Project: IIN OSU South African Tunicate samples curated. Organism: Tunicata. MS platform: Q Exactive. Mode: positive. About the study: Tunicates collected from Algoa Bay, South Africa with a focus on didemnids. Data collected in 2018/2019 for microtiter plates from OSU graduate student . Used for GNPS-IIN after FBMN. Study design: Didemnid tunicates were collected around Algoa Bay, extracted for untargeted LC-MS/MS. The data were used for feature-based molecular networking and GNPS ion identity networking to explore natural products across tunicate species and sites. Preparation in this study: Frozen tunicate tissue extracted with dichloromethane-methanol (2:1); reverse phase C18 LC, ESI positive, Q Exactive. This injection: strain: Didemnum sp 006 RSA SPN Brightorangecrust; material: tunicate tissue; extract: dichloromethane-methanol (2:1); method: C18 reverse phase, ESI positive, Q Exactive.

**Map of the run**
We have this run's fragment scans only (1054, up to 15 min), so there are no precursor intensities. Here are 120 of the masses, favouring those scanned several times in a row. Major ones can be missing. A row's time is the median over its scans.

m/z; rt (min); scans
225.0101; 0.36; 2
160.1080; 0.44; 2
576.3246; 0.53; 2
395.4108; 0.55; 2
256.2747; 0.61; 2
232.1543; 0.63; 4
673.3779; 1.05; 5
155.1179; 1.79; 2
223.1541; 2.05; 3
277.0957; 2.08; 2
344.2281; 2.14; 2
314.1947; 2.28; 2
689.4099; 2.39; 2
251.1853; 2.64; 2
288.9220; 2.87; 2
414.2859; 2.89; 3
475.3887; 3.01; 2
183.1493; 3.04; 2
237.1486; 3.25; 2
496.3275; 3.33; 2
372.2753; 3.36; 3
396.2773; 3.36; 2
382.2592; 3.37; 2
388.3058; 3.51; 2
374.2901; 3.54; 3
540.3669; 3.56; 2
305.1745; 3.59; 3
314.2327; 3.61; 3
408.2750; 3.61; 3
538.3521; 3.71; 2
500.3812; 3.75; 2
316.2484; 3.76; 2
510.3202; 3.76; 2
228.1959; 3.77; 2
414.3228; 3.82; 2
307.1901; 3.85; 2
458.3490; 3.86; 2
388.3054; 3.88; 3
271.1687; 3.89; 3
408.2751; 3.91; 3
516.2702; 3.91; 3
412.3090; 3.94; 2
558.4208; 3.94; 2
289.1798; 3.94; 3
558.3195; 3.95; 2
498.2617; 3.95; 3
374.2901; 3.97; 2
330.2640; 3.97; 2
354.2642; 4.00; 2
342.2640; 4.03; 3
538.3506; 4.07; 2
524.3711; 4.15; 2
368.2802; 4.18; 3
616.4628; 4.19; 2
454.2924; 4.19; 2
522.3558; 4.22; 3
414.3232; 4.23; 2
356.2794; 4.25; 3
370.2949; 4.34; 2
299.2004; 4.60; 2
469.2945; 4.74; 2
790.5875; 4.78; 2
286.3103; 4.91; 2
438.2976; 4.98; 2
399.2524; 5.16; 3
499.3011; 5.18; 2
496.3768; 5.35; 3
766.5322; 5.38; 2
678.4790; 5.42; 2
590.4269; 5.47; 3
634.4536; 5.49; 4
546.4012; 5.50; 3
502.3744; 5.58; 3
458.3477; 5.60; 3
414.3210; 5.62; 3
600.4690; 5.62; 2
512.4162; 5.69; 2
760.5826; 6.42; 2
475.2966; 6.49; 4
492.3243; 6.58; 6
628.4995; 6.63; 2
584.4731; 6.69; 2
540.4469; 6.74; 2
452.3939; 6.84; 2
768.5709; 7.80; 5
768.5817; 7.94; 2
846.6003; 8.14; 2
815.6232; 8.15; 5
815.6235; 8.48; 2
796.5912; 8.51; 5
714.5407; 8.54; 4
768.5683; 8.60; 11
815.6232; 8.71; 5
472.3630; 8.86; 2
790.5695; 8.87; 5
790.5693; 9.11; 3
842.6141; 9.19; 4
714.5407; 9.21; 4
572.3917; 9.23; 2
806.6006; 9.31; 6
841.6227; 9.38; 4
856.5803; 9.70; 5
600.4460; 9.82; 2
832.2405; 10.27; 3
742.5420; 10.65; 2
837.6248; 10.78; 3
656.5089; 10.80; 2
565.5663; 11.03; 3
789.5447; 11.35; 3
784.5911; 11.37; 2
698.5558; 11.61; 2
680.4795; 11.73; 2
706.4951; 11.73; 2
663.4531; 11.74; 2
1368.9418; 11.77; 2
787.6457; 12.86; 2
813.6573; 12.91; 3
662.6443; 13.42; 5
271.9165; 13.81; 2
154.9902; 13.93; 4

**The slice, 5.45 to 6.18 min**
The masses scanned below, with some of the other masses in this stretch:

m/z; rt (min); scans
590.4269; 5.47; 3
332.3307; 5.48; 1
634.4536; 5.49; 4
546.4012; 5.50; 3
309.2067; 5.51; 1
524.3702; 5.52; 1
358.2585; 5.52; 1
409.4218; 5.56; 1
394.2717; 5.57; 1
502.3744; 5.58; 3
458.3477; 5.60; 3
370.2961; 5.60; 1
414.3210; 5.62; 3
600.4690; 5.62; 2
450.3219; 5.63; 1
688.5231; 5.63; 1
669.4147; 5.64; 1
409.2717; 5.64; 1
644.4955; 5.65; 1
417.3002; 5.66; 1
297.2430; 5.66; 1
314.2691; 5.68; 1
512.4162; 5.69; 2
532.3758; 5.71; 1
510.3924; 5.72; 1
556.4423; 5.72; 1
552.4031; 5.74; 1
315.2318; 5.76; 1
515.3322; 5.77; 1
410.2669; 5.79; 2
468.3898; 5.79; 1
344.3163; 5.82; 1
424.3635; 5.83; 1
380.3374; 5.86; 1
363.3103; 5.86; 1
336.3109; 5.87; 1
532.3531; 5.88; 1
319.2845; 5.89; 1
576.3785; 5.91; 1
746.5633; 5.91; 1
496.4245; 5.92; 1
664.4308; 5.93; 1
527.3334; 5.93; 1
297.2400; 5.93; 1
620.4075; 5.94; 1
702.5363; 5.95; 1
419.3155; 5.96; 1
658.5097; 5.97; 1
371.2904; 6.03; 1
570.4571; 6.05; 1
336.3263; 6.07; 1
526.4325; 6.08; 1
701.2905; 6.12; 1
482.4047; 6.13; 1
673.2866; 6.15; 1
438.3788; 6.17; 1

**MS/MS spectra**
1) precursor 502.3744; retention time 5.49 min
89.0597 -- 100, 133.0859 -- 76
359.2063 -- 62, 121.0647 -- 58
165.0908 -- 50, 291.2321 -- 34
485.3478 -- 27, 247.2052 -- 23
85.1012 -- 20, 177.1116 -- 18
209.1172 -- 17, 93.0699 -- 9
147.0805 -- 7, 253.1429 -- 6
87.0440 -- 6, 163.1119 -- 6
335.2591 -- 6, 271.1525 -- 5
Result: C27H52NO7+; most likely C27H48O7 as [M+NH4]+. No structure assigned. (p = 1.00). Likely class: Benzene and substituted derivatives.
Annotated peaks:
  m/z 85.1012 C6H13+
  m/z 87.0440 C4H7O2+
  m/z 93.0699 C7H9+
  m/z 121.0647 C8H9O+
  m/z 147.0805 C10H11O+
  m/z 163.1119 C11H15O+
  m/z 165.0908 C10H13O2+
  m/z 209.1172 C12H17O3+
  m/z 247.2052 C17H27O+
  m/z 253.1429 C14H21O4+
  m/z 271.1525 C14H23O5+
  m/z 359.2063 C18H31O7+
  m/z 485.3478 C27H49O7+ (loss of NH3)
Ranked candidates for C27H48O7 [M+NH4]+:
  CCCCCCC(C)(C)c1ccc(OCCOCCOCCOCCOCCOCCO)cc1: 0.21
  CCCCCCCCCc1ccc(OCCOCCOCCOCCOCCOCCO)cc1: 0.14
  something else: 0.65

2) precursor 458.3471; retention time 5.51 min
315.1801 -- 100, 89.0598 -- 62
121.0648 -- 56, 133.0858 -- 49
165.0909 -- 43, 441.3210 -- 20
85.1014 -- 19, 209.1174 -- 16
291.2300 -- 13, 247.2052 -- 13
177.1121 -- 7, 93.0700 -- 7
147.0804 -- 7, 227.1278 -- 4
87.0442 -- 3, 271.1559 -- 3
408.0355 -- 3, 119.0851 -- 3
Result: C25H48NO6+; most likely C25H44O6 as [M+NH4]+. No structure assigned. (p = 1.00). Likely class: Benzene and substituted derivatives.
Annotated peaks:
  m/z 85.1014 C6H13+
  m/z 93.0700 C7H9+
  m/z 121.0648 C8H9O+
  m/z 147.0804 C10H11O+
  m/z 165.0909 C10H13O2+
  m/z 209.1174 C12H17O3+
  m/z 227.1278 C12H19O4+
  m/z 247.2052 C17H27O+
  m/z 315.1801 C16H27O6+
  m/z 441.3210 C25H45O6+ (loss of NH3)
Ranked candidates for C25H44O6 [M+NH4]+:
  CCCCCCC(C)(C)c1ccc(OCCOCCOCCOCCOCCO)cc1: 0.28
  CCCCCCCCCc1ccc(OCCOCCOCCOCCOCCO)cc1: 0.14
  something else: 0.58

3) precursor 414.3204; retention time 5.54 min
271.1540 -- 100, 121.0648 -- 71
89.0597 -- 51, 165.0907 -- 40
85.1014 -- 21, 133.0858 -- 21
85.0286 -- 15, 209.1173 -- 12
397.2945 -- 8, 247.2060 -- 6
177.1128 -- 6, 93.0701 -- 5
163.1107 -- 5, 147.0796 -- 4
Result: Ion formula C23H44NO5+; adduct and structure open. (p = 1.00).
Annotated peaks:
  m/z 85.0286 C4H5O2+
  m/z 85.1014 C6H13+
  m/z 93.0701 C7H9+
  m/z 121.0648 C8H9O+
  m/z 163.1107 C11H15O+
  m/z 165.0907 C10H13O2+
  m/z 209.1173 C12H17O3+
  m/z 271.1540 C14H23O5+
  m/z 397.2945 C23H41O5+ (loss of NH3)

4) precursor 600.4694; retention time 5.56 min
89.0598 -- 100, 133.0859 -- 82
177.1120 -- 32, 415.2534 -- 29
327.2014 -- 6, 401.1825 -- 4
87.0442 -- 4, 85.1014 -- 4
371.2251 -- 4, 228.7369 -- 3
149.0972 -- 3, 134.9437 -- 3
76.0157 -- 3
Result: [M+NH4]+ of C30H62O10; probably Polidocanol, CCCCCCCCCCCCOCCOCCOCCOCCOCCOCCOCCOCCOCCO or a near isomer. (p = 0.86). Likely class: Organooxygen compounds.
Annotated peaks:
  m/z 85.1014 C6H13+
  m/z 87.0442 C4H7O2+
  m/z 89.0598 C4H9O2+
  m/z 133.0859 C6H13O3+
  m/z 177.1120 C8H17O4+
  m/z 327.2014 C14H31O8+
  m/z 415.2534 C18H39O10+

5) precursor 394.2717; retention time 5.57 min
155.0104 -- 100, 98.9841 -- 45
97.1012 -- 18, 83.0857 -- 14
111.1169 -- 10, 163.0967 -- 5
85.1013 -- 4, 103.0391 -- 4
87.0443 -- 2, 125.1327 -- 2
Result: Tentative formulas, best first: C19H41NO5P+, score 0.81. The first would be C19H40NO5P as [M+H]+. Under C19H41NO5P+: assigned ions: 155.0104 C3H8O5P+, 111.1169 C8H15+, 98.9841 H4O4P+, 97.1012 C7H13+, 83.0857 C6H11+.

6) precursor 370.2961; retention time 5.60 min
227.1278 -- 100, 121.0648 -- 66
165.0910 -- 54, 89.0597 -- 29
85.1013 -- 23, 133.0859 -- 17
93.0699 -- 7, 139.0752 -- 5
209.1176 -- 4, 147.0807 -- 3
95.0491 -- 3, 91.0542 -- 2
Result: C21H40NO4+; most likely C21H36O4 as [M+NH4]+. No structure assigned. (p = 0.99).
Annotated peaks:
  m/z 85.1013 C6H13+
  m/z 93.0699 C7H9+
  m/z 121.0648 C8H9O+
  m/z 139.0752 C8H11O2+
  m/z 165.0910 C10H13O2+
  m/z 227.1278 C12H19O4+
Ranked candidates for C21H36O4 [M+NH4]+:
  CCCCCCC(C)(C)c1ccc(OCCOCCOCCO)cc1: 0.29
  something else: 0.71

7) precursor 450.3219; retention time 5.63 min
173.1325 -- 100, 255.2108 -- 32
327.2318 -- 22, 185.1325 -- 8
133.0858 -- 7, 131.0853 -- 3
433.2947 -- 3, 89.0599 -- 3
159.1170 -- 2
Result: Ion formula C26H44NO5+; adduct and structure open. (p = 1.00).
Annotated peaks:
  m/z 173.1325 C13H17+
  m/z 185.1325 C14H17+
  m/z 255.2108 C19H27+

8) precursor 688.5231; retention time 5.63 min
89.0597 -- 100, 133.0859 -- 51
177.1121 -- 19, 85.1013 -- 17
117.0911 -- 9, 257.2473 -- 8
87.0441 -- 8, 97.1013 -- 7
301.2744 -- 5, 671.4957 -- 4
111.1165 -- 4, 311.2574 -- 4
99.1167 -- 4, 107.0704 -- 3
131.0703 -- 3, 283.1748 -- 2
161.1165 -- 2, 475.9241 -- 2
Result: Level 3: related to the [M+NH4]+ ion of Polidocanol, CCCCCCCCCCCCOCCOCCOCCOCCOCCOCCOCCOCCOCCO, with +C4H8O2 (+88.0524 Da). Formula C34H70O12, [M+NH4]+. Treat the relationship as a lead only.
Annotated peaks:
  m/z 85.1013 C6H13+
  m/z 87.0441 C4H7O2+
  m/z 89.0597 C4H9O2+
  m/z 97.1013 C7H13+
  m/z 99.1167 C7H15+
  m/z 107.0704 C4H11O3+
  m/z 111.1165 C8H15+
  m/z 117.0911 C6H13O2+
  m/z 131.0703 C6H11O3+
  m/z 133.0859 C6H13O3+
  m/z 161.1165 C8H17O3+
  m/z 177.1121 C8H17O4+
  m/z 257.2473 C16H33O2+
  m/z 283.1748 C12H27O7+
  m/z 301.2744 C18H37O3+
  m/z 671.4957 C34H71O12+ (loss of NH3)

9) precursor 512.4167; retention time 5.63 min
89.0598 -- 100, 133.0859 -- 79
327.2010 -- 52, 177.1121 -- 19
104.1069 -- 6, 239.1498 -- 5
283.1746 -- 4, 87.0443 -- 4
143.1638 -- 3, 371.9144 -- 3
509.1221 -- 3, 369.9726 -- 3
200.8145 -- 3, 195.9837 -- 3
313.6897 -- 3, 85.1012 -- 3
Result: C26H58NO8+; most likely C26H54O8 as [M+NH4]+. No structure assigned. (p = 0.96). Likely class: Organooxygen compounds.
Annotated peaks:
  m/z 89.0598 C4H9O2+
  m/z 133.0859 C6H13O3+
  m/z 177.1121 C8H17O4+
  m/z 239.1498 C10H23O6+
  m/z 283.1746 C12H27O7+
  m/z 327.2010 C14H31O8+

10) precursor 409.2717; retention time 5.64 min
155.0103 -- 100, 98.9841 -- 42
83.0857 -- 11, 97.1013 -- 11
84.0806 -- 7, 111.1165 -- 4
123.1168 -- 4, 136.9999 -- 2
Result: C20H42O6P+; most likely C20H41O6P as [M+H]+. No structure assigned. (p = 0.84).
Annotated peaks:
  m/z 83.0857 C6H11+
  m/z 97.1013 C7H13+
  m/z 98.9841 H4O4P+
  m/z 111.1165 C8H15+
  m/z 123.1168 C9H15+
  m/z 155.0103 C3H8O5P+

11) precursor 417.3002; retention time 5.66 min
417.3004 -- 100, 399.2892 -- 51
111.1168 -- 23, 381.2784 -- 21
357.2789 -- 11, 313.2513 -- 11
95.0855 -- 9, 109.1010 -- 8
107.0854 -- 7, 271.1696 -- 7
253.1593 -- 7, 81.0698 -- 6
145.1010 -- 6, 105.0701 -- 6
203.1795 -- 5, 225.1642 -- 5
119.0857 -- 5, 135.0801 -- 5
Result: Ion formula C26H41O4+; adduct and structure open. (p = 0.98).
Annotated peaks:
  m/z 81.0698 C6H9+
  m/z 95.0855 C7H11+
  m/z 105.0701 C8H9+
  m/z 107.0854 C8H11+
  m/z 109.1010 C8H13+
  m/z 111.1168 C8H15+
  m/z 119.0857 C9H11+
  m/z 135.0801 C9H11O+
  m/z 145.1010 C11H13+
  m/z 203.1795 C15H23+
  m/z 225.1642 C17H21+
  m/z 271.1696 C18H23O2+
  m/z 313.2513 C22H33O+
  m/z 357.2789 C24H37O2+ (loss of C2H4O2)
  m/z 381.2784 C26H37O2+ (loss of 2 H2O)
  m/z 399.2892 C26H39O3+ (loss of H2O)
  m/z 417.3004 precursor

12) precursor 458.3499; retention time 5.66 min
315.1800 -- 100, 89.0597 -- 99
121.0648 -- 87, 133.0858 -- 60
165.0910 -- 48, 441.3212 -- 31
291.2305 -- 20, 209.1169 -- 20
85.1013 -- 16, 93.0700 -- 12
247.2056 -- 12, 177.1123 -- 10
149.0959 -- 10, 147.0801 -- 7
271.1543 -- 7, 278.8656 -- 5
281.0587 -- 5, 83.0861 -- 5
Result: C25H48NO6+; most likely C25H44O6 as [M+NH4]+. No structure assigned. (p = 1.00). Likely class: Benzene and substituted derivatives.
Annotated peaks:
  m/z 83.0861 C6H11+
  m/z 85.1013 C6H13+
  m/z 93.0700 C7H9+
  m/z 121.0648 C8H9O+
  m/z 147.0801 C10H11O+
  m/z 149.0959 C10H13O+
  m/z 165.0910 C10H13O2+
  m/z 209.1169 C12H17O3+
  m/z 247.2056 C17H27O+
  m/z 271.1543 C14H23O5+
  m/z 315.1800 C16H27O6+
  m/z 441.3212 C25H45O6+ (loss of NH3)
Ranked candidates for C25H44O6 [M+NH4]+:
  CCCCCCC(C)(C)c1ccc(OCCOCCOCCOCCOCCO)cc1: 0.28
  CCCCCCCCCc1ccc(OCCOCCOCCOCCOCCO)cc1: 0.14
  something else: 0.58

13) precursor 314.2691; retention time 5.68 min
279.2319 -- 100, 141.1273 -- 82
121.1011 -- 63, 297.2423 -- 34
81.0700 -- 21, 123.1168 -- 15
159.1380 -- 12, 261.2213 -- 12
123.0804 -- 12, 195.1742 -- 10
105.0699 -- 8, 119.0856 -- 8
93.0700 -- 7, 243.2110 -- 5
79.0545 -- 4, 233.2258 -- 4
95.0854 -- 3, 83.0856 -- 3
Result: Ion formula C18H36NO3+; adduct and structure open. (p = 0.99).
Annotated peaks:
  m/z 81.0700 C6H9+
  m/z 93.0700 C7H9+
  m/z 105.0699 C8H9+
  m/z 119.0856 C9H11+
  m/z 121.1011 C9H13+
  m/z 123.0804 C8H11O+
  m/z 123.1168 C9H15+
  m/z 141.1273 C9H17O+
  m/z 159.1380 C9H19O2+
  m/z 195.1742 C13H23O+
  m/z 243.2110 C18H27+
  m/z 261.2213 C18H29O+ (loss of 2 H2O + NH3)
  m/z 279.2319 C18H31O2+ (loss of H2O + NH3)
  m/z 297.2423 C18H33O3+ (loss of NH3)

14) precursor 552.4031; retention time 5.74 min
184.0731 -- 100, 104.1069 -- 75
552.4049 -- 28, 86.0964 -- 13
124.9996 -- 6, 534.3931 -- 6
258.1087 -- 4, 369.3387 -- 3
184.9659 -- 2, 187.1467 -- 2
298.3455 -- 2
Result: lysophosphatidylcholine; LPC 20:0; C28H58NO7P; [M+H]+.
Annotated peaks:
  m/z 86.0964 C5H12N+
  m/z 104.1069 C5H14NO+
  m/z 124.9996 C2H6O4P+
  m/z 184.0731 C5H15NO4P+
  m/z 534.3931 C28H57NO6P+ (loss of H2O)
  m/z 552.4049 precursor

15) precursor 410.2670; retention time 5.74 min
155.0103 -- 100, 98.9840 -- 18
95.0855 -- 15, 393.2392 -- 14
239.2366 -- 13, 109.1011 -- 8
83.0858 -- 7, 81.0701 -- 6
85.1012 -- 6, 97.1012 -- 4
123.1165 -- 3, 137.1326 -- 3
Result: Tentatively CPA(16:0/0:0), CCCCCCCCCCCCCCCC(=O)OCC1COP(=O)(O)O1 or a related isomer (C19H37O6P, [M+NH4]+). (p = 0.69). Likely class: Glycerophospholipids.
Annotated peaks:
  m/z 81.0701 C6H9+
  m/z 83.0858 C6H11+
  m/z 85.1012 C6H13+
  m/z 95.0855 C7H11+
  m/z 97.1012 C7H13+
  m/z 98.9840 H4O4P+
  m/z 109.1011 C8H13+
  m/z 155.0103 C3H8O5P+
  m/z 239.2366 C16H31O+
  m/z 393.2392 C19H38O6P+ (loss of NH3)

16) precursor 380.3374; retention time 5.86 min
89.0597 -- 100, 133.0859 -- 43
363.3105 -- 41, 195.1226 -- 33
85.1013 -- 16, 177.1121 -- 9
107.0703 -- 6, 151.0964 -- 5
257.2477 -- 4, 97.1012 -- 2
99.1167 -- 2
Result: [M+NH4]+ of C20H42O5; probably 3,6,9,12-Tetraoxatetracosan-1-ol, CCCCCCCCCCCCOCCOCCOCCOCCO or a near isomer. (p = 0.83). Likely class: Organooxygen compounds.
Annotated peaks:
  m/z 85.1013 C6H13+
  m/z 107.0703 C4H11O3+
  m/z 151.0964 C6H15O4+
  m/z 195.1226 C8H19O5+
  m/z 363.3105 C20H43O5+ (loss of NH3)

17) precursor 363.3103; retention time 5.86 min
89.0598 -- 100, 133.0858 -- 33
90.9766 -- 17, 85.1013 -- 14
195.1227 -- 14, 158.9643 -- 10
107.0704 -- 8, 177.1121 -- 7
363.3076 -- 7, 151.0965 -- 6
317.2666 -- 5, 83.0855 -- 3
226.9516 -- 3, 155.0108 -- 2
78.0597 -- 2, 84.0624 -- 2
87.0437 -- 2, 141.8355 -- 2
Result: Comes out with scan 16, and together they fit one molecule, C20H42O5, as [M+NH4]+ there and [M+H]+ here. The ion is then C20H43O5+.
Annotated peaks:
  m/z 85.1013 C6H13+
  m/z 107.0704 C4H11O3+
  m/z 151.0965 C6H15O4+
  m/z 195.1227 C8H19O5+
  m/z 363.3076 precursor

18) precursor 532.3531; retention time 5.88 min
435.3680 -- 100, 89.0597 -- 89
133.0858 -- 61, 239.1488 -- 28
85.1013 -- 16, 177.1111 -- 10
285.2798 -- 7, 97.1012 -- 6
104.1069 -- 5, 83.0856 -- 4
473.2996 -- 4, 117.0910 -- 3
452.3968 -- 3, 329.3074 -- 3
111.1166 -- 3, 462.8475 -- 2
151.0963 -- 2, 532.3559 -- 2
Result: Tentatively CCCCCCCCCCCCCCOCCOCCOCCOCCOCCOS(=O)(=O)O or a related isomer (C24H50O9S, [M+NH4]+). (p = 0.57). Likely class: Organic sulfuric acids and derivatives.
Annotated peaks:
  m/z 83.0856 C6H11+
  m/z 85.1013 C6H13+
  m/z 89.0597 C4H9O2+
  m/z 97.1012 C7H13+
  m/z 133.0858 C6H13O3+
  m/z 177.1111 C8H17O4+
  m/z 239.1488 C10H23O6+
  m/z 285.2798 C18H37O2+
  m/z 435.3680 C24H51O6+ (loss of H3NO3S)
  m/z 532.3559 precursor

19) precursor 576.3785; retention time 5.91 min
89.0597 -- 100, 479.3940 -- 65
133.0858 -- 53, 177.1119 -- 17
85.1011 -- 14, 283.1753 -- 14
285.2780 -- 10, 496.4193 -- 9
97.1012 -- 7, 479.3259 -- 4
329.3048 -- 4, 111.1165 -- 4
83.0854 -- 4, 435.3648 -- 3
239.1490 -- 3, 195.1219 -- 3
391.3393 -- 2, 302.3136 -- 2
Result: Tentatively CCCCCCCCCCCCCCOCCOCCOCCOCCOCCOCCOS(=O)(=O)O or a related isomer (C26H54O10S, [M+NH4]+). (p = 0.53). Likely class: Organic sulfuric acids and derivatives.
Annotated peaks:
  m/z 85.1011 C6H13+
  m/z 89.0597 C4H9O2+
  m/z 97.1012 C7H13+
  m/z 133.0858 C6H13O3+
  m/z 177.1119 C8H17O4+
  m/z 283.1753 C12H27O7+
  m/z 285.2780 C18H37O2+
  m/z 479.3940 C26H55O7+ (loss of H3NO3S)

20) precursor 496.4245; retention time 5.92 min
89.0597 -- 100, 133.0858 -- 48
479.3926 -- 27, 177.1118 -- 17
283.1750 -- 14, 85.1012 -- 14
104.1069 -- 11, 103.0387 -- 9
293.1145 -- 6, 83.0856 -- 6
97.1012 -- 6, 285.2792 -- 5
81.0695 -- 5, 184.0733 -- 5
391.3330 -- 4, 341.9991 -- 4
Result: By mass alone: 104.1069 C5H14NO+, 103.0387 C4H7O3+, 97.1012 C7H13+, 89.0597 C4H9O2+, 85.1012 C6H13+, 83.0856 C6H11+. Possible markers: 89.0597 (polyethylene glycol unit).

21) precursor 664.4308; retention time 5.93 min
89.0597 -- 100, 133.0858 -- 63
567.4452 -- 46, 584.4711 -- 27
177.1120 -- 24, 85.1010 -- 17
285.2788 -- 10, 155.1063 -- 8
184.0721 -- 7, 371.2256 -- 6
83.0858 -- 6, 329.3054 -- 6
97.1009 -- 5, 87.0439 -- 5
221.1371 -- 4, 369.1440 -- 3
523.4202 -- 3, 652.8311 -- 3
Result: Tentatively CCCCCCCCCCCCCCOCCOCCOCCOCCOCCOCCOCCOCCOS(=O)(=O)O or a related isomer (C30H62O12S, [M+NH4]+). (p = 0.68). Likely class: Organic sulfuric acids and derivatives.
Annotated peaks:
  m/z 83.0858 C6H11+
  m/z 85.1010 C6H13+
  m/z 87.0439 C4H7O2+
  m/z 89.0597 C4H9O2+
  m/z 97.1009 C7H13+
  m/z 133.0858 C6H13O3+
  m/z 155.1063 C9H15O2+
  m/z 177.1120 C8H17O4+
  m/z 221.1371 C10H21O5+
  m/z 285.2788 C18H37O2+
  m/z 329.3054 C20H41O3+
  m/z 371.2256 C16H35O9+
  m/z 567.4452 C30H63O9+ (loss of H3NO3S)

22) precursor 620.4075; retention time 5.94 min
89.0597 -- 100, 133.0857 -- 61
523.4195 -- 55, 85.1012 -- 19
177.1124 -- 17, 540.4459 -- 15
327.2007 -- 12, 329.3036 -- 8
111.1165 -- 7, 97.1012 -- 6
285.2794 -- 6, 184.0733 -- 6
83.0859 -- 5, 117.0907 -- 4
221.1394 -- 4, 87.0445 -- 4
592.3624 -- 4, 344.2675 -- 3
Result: [M+NH4]+ of C28H58O11S; probably CCCCCCCCCCCCCCOCCOCCOCCOCCOCCOCCOCCOS(=O)(=O)O or a near isomer. (p = 0.72).
Annotated peaks:
  m/z 83.0859 C6H11+
  m/z 85.1012 C6H13+
  m/z 89.0597 C4H9O2+
  m/z 97.1012 C7H13+
  m/z 111.1165 C8H15+
  m/z 117.0907 C6H13O2+
  m/z 133.0857 C6H13O3+
  m/z 177.1124 C8H17O4+
  m/z 285.2794 C18H37O2+
  m/z 327.2007 C14H31O8+
  m/z 329.3036 C20H41O3+
  m/z 523.4195 C28H59O8+ (loss of H3NO3S)

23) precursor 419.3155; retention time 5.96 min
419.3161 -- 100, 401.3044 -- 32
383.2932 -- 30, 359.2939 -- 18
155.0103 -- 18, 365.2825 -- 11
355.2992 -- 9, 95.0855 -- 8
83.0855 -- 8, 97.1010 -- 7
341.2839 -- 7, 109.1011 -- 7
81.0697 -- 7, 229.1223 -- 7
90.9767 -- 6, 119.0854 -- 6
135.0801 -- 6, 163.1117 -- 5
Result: Ion formula C26H43O4+; adduct and structure open. (p = 0.95).
Annotated peaks:
  m/z 81.0697 C6H9+
  m/z 83.0855 C6H11+
  m/z 95.0855 C7H11+
  m/z 97.1010 C7H13+
  m/z 109.1011 C8H13+
  m/z 119.0854 C9H11+
  m/z 135.0801 C9H11O+
  m/z 163.1117 C11H15O+
  m/z 229.1223 C15H17O2+
  m/z 341.2839 C24H37O+ (loss of C2H6O3)
  m/z 355.2992 C25H39O+ (loss of CH2O2 + H2O)
  m/z 359.2939 C24H39O2+ (loss of C2H4O2)
  m/z 365.2825 C26H37O+ (loss of 3 H2O)
  m/z 383.2932 C26H39O2+ (loss of 2 H2O)
  m/z 401.3044 C26H41O3+ (loss of H2O)
  m/z 419.3161 precursor

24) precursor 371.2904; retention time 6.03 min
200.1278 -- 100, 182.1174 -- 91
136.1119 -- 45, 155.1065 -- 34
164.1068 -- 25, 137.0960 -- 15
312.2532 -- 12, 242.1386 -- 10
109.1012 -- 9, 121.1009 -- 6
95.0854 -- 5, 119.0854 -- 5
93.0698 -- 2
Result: Ion formula C20H39N2O4+; adduct and structure open. (p = 1.00).
Annotated peaks:
  m/z 95.0854 C7H11+
  m/z 109.1012 C8H13+
  m/z 119.0854 C9H11+
  m/z 121.1009 C9H13+
  m/z 136.1119 C9H14N+
  m/z 137.0960 C9H13O+
  m/z 155.1065 C9H15O2+
  m/z 164.1068 C10H14NO+
  m/z 182.1174 C10H16NO2+
  m/z 200.1278 C10H18NO3+
  m/z 242.1386 C12H20NO4+
  m/z 312.2532 C18H34NO3+ (loss of C2H5NO)

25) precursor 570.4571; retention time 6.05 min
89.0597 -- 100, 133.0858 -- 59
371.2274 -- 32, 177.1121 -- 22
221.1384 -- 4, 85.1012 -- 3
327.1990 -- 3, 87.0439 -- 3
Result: C29H64NO9+; most likely C29H60O9 as [M+NH4]+. No structure assigned. (p = 0.96).
Annotated peaks:
  m/z 89.0597 C4H9O2+
  m/z 133.0858 C6H13O3+
  m/z 177.1121 C8H17O4+
  m/z 371.2274 C16H35O9+
Ranked candidates for C29H60O9 [M+NH4]+:
  CCCCCCCCCCCC(C)OCCOCCOCCOCCOCCOCCOCCOCCO: 0.26
  CCCCCCCCCCCCCOCCOCCOCCOCCOCCOCCOCCOCCO: 0.14
  CCCCCCCCCCC(CC)OCCOCCOCCOCCOCCOCCOCCOCCO (in silico): 0.04
  CCCCCCC(CCCCCC)OCCOCCOCCOCCOCCOCCOCCOCCO (in silico): 0.03
  something else: 0.53

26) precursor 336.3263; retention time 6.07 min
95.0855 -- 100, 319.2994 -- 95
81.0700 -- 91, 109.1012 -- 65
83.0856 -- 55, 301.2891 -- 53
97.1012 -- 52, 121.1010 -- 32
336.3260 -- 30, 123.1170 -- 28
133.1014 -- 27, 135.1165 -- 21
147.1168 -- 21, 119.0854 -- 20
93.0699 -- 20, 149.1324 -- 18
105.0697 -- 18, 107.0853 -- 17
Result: C22H42NO+; most likely C22H41NO as [M+H]+. No structure assigned. (p = 0.95).
Annotated peaks:
  m/z 81.0700 C6H9+
  m/z 83.0856 C6H11+
  m/z 93.0699 C7H9+
  m/z 95.0855 C7H11+
  m/z 97.1012 C7H13+
  m/z 105.0697 C8H9+
  m/z 107.0853 C8H11+
  m/z 109.1012 C8H13+
  m/z 119.0854 C9H11+
  m/z 121.1010 C9H13+
  m/z 123.1170 C9H15+
  m/z 133.1014 C10H13+
  m/z 135.1165 C10H15+
  m/z 147.1168 C11H15+
  m/z 149.1324 C11H17+
  m/z 301.2891 C22H37+ (loss of H2O + NH3)
  m/z 319.2994 C22H39O+ (loss of NH3)
  m/z 336.3260 precursor

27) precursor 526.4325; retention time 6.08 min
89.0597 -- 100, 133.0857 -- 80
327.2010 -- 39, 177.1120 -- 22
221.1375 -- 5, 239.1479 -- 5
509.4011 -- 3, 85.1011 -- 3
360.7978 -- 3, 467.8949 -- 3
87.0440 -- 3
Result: C27H60NO8+; most likely C27H56O8 as [M+NH4]+. No structure assigned. (p = 0.99). Likely class: Organooxygen compounds.
Annotated peaks:
  m/z 239.1479 C10H23O6+
  m/z 327.2010 C14H31O8+
Ranked candidates for C27H56O8 [M+NH4]+:
  CCCCCCCCCCCCCOCCOCCOCCOCCOCCOCCOCCO: 0.19
  CCCCCCCCCCCC(C)OCCOCCOCCOCCOCCOCCOCCO (in silico): 0.10
  something else: 0.71

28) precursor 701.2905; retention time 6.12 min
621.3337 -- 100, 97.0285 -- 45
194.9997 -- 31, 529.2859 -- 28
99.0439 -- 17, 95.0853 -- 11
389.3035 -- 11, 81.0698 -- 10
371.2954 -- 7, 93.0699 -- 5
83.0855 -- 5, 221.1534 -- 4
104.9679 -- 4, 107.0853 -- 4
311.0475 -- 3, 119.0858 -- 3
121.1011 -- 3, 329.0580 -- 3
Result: Losses from the precursor: SO3 to 621.3337. By mass alone: 97.0285 C5H5O2+, 95.0853 C7H11+, 81.0698 C6H9+.

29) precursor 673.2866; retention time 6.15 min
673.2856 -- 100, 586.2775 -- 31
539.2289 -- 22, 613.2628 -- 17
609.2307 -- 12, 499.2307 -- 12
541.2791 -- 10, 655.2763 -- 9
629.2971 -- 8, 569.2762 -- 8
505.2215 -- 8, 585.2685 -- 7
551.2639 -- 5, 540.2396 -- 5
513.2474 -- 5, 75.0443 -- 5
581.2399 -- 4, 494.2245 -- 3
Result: Tentative formulas, best first: C35H45O13+, score 0.79; C36H41N4O9+, score 0.08. The first would be C35H44O13 as [M+H]+. Under C35H45O13+: fragment formulas: 655.2763 C35H43O12+, 629.2971 C34H45O11+, 613.2628 C33H41O11+, 609.2307 C33H37O11+, 585.2685 C32H41O10+, 581.2399 C32H37O10+, 569.2762 C32H41O9+, 551.2639 C32H39O8+, 541.2791 C31H41O8+, 539.2289 C30H35O9+, 513.2474 C29H37O8+, 505.2215 C30H33O7+, 499.2307 C28H35O8+, 75.0443 C3H7O2+. Losses from the precursor: H2O to 655.2763, CO2 to 629.2971, C2H4O2 to 613.2628.

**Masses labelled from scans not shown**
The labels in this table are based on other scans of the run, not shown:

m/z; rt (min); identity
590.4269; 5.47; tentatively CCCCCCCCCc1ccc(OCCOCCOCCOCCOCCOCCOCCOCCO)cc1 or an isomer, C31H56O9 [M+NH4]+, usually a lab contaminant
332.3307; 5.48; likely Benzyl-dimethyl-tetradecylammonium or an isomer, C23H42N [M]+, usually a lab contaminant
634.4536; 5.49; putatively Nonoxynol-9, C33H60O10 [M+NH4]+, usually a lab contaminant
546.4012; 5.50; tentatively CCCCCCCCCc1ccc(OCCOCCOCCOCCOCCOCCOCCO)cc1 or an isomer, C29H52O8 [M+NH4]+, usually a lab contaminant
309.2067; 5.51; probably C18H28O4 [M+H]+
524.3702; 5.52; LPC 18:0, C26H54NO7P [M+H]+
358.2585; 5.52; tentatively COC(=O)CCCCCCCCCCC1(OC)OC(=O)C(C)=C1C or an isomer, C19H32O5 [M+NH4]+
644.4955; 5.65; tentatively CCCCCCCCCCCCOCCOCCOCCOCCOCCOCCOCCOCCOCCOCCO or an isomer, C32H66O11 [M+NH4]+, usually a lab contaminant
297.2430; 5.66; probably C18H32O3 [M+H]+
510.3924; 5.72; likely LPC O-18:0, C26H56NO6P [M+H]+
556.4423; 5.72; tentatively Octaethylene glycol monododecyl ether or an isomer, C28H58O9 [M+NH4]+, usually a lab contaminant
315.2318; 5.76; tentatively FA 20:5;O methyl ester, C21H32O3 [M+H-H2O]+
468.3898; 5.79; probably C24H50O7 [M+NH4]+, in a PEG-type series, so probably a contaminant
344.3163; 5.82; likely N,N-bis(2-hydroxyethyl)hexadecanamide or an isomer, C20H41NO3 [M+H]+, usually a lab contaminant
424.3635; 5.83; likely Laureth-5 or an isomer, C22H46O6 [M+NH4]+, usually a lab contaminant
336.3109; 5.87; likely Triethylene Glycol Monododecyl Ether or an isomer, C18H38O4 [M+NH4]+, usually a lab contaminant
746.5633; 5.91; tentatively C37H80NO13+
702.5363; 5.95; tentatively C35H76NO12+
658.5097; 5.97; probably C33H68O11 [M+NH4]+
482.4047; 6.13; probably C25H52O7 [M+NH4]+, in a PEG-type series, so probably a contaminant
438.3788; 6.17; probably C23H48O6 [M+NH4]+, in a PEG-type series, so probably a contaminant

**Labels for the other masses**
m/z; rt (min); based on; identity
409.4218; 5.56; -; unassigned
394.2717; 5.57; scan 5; unassigned
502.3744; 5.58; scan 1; probably C27H48O7 [M+NH4]+, in a PEG-type series, so probably a contaminant
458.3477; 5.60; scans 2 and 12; probably C25H44O6 [M+NH4]+, in a PEG-type series, so probably a contaminant
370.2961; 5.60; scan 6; probably C21H36O4 [M+NH4]+, in a PEG-type series, so probably a contaminant
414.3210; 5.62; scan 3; C23H44NO5+, in a PEG-type series, so probably a contaminant
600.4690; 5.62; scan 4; likely Polidocanol or an isomer, C30H62O10 [M+NH4]+, usually a lab contaminant
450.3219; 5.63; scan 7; C26H44NO5+
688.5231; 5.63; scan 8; probably C34H70O12 [M+NH4]+, in a PEG-type series, so probably a contaminant
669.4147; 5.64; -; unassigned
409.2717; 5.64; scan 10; probably C20H41O6P [M+H]+
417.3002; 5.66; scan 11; C26H41O4+
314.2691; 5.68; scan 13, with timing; probably [M+NH4]+ of the molecule that gives 297.2430 (C18H32O3)
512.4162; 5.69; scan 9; probably C26H54O8 [M+NH4]+, in a PEG-type series, so probably a contaminant
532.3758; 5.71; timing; probably [M+Na]+ of the molecule that gives 510.3924 (likely LPC O-18:0)
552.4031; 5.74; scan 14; LPC 20:0, C28H58NO7P [M+H]+
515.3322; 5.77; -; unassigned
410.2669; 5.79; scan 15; tentatively CPA(16:0/0:0) or an isomer, C19H37O6P [M+NH4]+
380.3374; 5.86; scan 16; likely 3,6,9,12-Tetraoxatetracosan-1-ol or an isomer, C20H42O5 [M+NH4]+, usually a lab contaminant
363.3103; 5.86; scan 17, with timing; probably [M+H]+ of the molecule that gives 380.3374 (likely 3,6,9,12-Tetraoxatetracosan-1-ol or an isomer), usually a lab contaminant
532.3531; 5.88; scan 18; tentatively CCCCCCCCCCCCCCOCCOCCOCCOCCOCCOS(=O)(=O)O or an isomer, C24H50O9S [M+NH4]+, usually a lab contaminant
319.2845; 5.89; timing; probably [M+H]+ of the molecule that gives 336.3109 (likely Triethylene Glycol Monododecyl Ether or an isomer), usually a lab contaminant
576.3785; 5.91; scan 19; tentatively CCCCCCCCCCCCCCOCCOCCOCCOCCOCCOCCOS(=O)(=O)O or an isomer, C26H54O10S [M+NH4]+, usually a lab contaminant
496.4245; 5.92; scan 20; unassigned
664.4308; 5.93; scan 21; tentatively CCCCCCCCCCCCCCOCCOCCOCCOCCOCCOCCOCCOCCOS(=O)(=O)O or an isomer, C30H62O12S [M+NH4]+, usually a lab contaminant
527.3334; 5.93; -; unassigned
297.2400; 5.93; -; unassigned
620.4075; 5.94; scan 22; likely CCCCCCCCCCCCCCOCCOCCOCCOCCOCCOCCOCCOS(=O)(=O)O or an isomer, C28H58O11S [M+NH4]+, usually a lab contaminant
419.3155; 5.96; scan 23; C26H43O4+
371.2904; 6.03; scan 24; C20H39N2O4+
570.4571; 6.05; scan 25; probably C29H60O9 [M+NH4]+, in a PEG-type series, so probably a contaminant
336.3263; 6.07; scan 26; probably C22H41NO [M+H]+
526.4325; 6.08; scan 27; probably C27H56O8 [M+NH4]+, in a PEG-type series, so probably a contaminant
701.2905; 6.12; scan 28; unassigned
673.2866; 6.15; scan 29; unassigned

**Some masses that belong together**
- At 5.66 min, 2 masses probably come from one molecule, C18H32O3: 297.2430 [M+H]+ and 314.2691 [M+NH4]+.
- At 5.72 min, 2 masses probably come from one molecule, likely LPC O-18:0 (C26H56NO6P): 510.3924 [M+H]+ and 532.3758 [M+Na]+.
- At 5.86 min, 2 masses probably come from one molecule, likely 3,6,9,12-Tetraoxatetracosan-1-ol or an isomer (C20H42O5), usually a lab contaminant: 380.3374 [M+NH4]+ and 363.3103 [M+H]+.
- At 5.87 min, 2 masses probably come from one molecule, likely Triethylene Glycol Monododecyl Ether or an isomer (C18H38O4), usually a lab contaminant: 336.3109 [M+NH4]+ and 319.2845 [M+H]+.